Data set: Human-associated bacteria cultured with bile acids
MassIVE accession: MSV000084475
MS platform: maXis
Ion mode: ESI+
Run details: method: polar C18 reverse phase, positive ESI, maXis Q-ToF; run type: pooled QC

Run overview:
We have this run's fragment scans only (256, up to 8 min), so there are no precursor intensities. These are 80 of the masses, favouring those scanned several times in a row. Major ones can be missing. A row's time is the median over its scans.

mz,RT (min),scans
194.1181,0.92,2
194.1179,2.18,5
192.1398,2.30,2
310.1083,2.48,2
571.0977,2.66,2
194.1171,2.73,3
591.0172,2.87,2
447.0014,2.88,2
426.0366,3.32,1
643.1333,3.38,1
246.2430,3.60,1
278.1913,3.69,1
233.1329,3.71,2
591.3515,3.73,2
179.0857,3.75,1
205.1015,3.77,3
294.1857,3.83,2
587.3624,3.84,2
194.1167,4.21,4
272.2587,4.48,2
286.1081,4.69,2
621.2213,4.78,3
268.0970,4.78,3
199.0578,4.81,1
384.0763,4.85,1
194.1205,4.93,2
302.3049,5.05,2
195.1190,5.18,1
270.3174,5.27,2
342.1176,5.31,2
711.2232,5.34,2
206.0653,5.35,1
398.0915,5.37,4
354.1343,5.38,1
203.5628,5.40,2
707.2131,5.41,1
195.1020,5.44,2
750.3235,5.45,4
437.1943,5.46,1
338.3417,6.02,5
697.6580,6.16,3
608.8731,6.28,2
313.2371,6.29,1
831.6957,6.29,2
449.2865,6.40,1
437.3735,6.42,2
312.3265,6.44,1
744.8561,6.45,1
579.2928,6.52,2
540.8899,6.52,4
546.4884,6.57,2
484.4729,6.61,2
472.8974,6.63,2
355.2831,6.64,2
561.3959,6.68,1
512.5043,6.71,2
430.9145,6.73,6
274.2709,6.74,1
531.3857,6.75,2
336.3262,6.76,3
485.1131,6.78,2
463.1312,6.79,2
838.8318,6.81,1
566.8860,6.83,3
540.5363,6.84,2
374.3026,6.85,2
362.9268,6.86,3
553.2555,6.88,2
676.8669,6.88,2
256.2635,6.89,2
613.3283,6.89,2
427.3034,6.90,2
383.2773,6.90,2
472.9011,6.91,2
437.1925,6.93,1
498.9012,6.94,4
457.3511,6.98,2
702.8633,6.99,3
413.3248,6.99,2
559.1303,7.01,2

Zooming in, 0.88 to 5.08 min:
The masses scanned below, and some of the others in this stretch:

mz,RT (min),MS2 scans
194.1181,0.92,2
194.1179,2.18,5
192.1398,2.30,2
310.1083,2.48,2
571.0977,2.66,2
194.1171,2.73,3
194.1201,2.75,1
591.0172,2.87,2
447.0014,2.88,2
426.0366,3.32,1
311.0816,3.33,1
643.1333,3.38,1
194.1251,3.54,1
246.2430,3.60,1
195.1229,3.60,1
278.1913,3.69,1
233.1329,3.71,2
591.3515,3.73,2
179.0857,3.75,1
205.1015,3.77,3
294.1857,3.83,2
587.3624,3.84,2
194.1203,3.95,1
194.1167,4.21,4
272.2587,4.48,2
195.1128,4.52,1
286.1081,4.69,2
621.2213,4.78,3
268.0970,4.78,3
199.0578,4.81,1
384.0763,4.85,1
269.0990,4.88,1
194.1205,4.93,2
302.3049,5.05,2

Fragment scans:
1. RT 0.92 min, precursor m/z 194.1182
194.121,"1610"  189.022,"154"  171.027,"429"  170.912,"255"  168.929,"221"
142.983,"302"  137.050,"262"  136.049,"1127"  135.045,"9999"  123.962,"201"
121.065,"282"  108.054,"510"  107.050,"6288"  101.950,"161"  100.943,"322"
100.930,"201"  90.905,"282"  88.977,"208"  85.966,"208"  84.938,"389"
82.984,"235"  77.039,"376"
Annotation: The ion is C11H16NO2+. This scan alone may not settle the call.
Fragment ions: 135.045 = C8H7O2+ loss of C3H9N; 107.050 = C7H7O+ loss of C4H9NO

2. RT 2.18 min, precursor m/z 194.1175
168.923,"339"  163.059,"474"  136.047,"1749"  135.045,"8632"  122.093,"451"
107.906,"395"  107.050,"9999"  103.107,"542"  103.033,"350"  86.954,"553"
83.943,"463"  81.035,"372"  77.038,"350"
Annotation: The ion is C11H16NO2+. This scan alone may not settle the call.
Fragment ions: 135.045 = C8H7O2+ loss of C3H9N; 107.050 = C7H7O+ loss of C4H9NO

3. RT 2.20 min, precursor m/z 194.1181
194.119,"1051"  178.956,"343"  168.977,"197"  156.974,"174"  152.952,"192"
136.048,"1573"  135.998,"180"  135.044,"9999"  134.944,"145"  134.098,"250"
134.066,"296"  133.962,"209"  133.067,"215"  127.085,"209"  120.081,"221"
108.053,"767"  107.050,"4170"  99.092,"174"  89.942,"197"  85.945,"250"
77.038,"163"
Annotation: The ion is C11H16NO2+. This scan alone may not settle the call.
Fragment ions: 194.119 = C11H16NO2+ precursor; 135.044 = C8H7O2+ loss of C3H9N; 107.050 = C7H7O+ loss of C4H9NO

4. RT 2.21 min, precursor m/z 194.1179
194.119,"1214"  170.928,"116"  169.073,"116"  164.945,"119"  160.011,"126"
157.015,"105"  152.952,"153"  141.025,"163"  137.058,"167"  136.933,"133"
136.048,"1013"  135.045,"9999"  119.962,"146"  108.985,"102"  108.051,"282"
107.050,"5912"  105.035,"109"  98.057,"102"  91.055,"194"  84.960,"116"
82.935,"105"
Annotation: The ion is C11H16NO2+. This scan alone may not settle the call.
Fragment ions: 194.119 = C11H16NO2+ precursor; 135.045 = C8H7O2+ loss of C3H9N; 107.050 = C7H7O+ loss of C4H9NO

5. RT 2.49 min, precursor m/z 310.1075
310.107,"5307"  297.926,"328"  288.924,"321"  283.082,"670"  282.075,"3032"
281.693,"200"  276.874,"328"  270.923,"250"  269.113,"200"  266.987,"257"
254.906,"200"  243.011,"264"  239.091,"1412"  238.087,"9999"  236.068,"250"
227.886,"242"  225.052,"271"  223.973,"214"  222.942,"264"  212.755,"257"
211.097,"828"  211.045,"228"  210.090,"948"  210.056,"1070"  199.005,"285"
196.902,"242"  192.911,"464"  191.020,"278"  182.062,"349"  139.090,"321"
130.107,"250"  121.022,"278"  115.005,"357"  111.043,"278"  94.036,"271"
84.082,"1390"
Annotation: Likely formula C18H15NO4 ([M+H]+, ion C18H16NO4+). This scan alone may not settle the call.
Fragment ions: 310.107 = C18H16NO4+ precursor; 282.075 = C16H12NO4+ loss of C2H4; 238.087 = C15H12NO2+ loss of C3H4O2
Possible structures for C18H15NO4 [M+H]+ (probability): ethyl 4-(1,3-dioxo-4H-isoquinolin-2-yl)benzoate, CCOC(=O)c1ccc(N2C(=O)Cc3ccccc3C2=O)cc1 (0.11); other (0.89)

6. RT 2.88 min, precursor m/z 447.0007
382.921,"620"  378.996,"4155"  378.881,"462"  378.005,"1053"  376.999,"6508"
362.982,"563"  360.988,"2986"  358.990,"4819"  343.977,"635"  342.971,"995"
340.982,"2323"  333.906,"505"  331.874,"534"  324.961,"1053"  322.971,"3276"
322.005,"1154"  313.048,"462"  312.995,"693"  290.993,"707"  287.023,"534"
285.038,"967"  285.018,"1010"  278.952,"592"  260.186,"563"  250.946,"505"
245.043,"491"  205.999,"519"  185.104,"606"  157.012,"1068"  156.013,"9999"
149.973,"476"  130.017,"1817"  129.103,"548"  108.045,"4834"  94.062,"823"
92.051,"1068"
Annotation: Likely metal adduct ion.

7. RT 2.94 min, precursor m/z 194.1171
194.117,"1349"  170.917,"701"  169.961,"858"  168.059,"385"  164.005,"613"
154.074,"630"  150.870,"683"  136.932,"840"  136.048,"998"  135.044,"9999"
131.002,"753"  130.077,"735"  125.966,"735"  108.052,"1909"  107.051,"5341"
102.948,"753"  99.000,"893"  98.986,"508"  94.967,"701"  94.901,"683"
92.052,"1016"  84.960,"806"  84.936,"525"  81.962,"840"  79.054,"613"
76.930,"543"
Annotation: The ion is C11H16NO2+. This scan alone may not settle the call.
Fragment ions: 194.117 = C11H16NO2+ precursor; 135.044 = C8H7O2+ loss of C3H9N; 79.054 = C6H7+

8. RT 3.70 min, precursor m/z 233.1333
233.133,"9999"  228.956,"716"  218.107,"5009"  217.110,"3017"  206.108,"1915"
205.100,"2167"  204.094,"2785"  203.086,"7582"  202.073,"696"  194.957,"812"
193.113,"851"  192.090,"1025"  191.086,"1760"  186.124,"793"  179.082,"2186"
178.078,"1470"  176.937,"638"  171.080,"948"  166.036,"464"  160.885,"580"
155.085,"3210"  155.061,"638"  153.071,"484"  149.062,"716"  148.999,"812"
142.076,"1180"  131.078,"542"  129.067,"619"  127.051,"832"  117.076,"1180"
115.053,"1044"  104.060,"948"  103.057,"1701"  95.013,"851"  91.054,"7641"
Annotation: Best ion formula, uncertain: C18H17+.
Fragment ions: 233.133 = C18H17+ precursor; 206.108 = C16H14+•; 205.100 = C16H13+ loss of C2H4; 204.094 = C16H12+•; 203.086 = C16H11+ loss of C2H6; 191.086 = C15H11+ loss of C3H6; 178.078 = C14H10+•; 155.085 = C12H11+ loss of C6H6; 153.071 = C12H9+ loss of C6H8; 115.053 = C9H7+; 91.054 = C7H7+

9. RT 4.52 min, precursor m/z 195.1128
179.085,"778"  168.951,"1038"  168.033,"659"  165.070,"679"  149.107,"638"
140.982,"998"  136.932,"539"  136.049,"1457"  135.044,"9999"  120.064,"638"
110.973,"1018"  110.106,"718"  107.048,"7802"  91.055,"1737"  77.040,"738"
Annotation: The ion is C10H15N2O2+. This scan alone may not settle the call.
Fragment ions: 149.107 = C9H13N2+ loss of CH2O2; 135.044 = C8H7O2+ loss of C2H8N2; 91.055 = C7H7+; 77.040 = C6H5+
Possible structures for C10H14N2O2 [M+H]+ (probability): 4-[(2-aminoethylamino)methyl]benzoic acid, NCCNCc1ccc(C(=O)O)cc1 (0.09); 2-aminoethyl 4-(aminomethyl)benzoate, NCCOC(=O)c1ccc(CN)cc1 (0.04); other (0.87)

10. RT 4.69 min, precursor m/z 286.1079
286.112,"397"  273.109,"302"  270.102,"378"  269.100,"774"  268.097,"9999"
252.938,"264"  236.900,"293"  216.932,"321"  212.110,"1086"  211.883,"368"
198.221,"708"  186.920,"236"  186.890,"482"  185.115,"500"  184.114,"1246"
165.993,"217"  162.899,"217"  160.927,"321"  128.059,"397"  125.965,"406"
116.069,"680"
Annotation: Best ion formula, uncertain: C16H16NO4+. This ion alone may not settle the call.
Fragment ions: 268.097 = C16H14NO3+ loss of H2O

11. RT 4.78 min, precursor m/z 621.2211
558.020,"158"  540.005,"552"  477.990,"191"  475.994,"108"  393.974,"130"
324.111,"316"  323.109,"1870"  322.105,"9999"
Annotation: Best ion formula, uncertain: C34H34N2NaO8+.

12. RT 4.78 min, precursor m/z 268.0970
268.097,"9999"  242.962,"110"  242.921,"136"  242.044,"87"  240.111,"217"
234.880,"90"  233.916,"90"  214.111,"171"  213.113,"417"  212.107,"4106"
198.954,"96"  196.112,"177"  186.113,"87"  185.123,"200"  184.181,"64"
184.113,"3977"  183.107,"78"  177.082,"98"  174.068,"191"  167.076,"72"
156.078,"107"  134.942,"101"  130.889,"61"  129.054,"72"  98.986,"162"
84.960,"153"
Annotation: The ion is C16H14NO3+. This scan alone may not settle the call.
Fragment ions: 268.097 = C16H14NO3+ precursor; 212.107 = C14H14NO+ loss of C2O2; 196.112 = C14H14N+ loss of C2O3; 184.113 = C13H14N+ loss of C3O3

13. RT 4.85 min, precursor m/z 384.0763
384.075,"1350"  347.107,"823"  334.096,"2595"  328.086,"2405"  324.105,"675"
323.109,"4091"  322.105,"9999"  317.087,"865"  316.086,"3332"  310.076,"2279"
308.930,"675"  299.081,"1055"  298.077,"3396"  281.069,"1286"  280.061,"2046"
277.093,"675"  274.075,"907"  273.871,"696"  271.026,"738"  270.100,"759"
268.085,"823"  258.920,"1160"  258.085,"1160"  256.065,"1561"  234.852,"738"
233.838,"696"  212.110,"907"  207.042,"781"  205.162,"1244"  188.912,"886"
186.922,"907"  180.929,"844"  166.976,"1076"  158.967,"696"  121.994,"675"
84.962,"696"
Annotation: Mass differences fit C2H2O3 to 310.076, C3H2O3 to 298.077.

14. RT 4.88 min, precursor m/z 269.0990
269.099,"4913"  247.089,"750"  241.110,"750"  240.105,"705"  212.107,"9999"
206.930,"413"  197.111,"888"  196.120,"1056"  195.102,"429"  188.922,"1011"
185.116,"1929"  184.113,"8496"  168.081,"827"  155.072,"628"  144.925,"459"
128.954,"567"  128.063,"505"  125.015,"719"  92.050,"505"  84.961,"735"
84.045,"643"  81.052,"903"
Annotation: No annotation.

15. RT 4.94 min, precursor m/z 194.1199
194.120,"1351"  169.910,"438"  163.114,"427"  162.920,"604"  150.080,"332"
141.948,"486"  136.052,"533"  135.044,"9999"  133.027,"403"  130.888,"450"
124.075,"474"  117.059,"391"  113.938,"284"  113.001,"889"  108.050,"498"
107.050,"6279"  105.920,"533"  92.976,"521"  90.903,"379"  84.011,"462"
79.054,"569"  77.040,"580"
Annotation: Fragments with one fitting formula: 107.050 C7H7O+.

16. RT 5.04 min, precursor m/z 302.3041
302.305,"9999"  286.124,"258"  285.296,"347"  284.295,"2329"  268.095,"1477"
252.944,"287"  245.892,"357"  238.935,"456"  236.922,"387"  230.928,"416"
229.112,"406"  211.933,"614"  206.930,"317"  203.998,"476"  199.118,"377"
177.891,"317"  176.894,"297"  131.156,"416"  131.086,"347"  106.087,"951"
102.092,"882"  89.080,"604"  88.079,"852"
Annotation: The ion is C18H40NO2+. This scan alone may not settle the call.

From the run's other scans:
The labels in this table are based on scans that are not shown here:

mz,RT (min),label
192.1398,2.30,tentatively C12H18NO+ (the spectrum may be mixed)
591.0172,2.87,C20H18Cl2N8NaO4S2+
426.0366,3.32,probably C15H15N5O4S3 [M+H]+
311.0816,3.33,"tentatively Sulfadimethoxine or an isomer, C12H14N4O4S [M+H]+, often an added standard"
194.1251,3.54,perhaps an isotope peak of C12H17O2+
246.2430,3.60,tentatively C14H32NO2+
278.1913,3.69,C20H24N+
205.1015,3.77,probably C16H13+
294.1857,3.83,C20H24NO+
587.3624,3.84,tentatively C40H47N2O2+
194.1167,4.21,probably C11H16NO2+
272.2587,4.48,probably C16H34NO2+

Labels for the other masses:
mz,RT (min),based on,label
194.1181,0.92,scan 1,probably C11H16NO2+
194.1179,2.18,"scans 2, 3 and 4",probably C11H16NO2+
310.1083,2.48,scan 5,probably C18H15NO4 [M+H]+
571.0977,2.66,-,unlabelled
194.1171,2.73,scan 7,probably C11H16NO2+
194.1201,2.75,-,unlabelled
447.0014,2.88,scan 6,probably a metal adduct ion
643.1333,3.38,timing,"probably [2M+Na]+ of the molecule that gives 311.0816 (tentatively Sulfadimethoxine or an isomer), often an added standard"
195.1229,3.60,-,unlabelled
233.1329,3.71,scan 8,tentatively C18H17+
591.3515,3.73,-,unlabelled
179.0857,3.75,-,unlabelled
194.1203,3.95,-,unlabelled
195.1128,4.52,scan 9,probably C10H15N2O2+
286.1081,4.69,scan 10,tentatively C16H16NO4+
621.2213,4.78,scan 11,tentatively C34H34N2NaO8+
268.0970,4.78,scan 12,probably C16H14NO3+
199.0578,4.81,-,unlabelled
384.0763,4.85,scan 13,unlabelled
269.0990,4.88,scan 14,unlabelled
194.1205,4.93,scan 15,unlabelled
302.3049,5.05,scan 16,probably C18H40NO2+

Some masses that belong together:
- At 3.33 min, 2 masses probably come from one molecule, tentatively Sulfadimethoxine or an isomer (C12H14N4O4S), often an added standard: 311.0816 [M+H]+ and 643.1333 [2M+Na]+.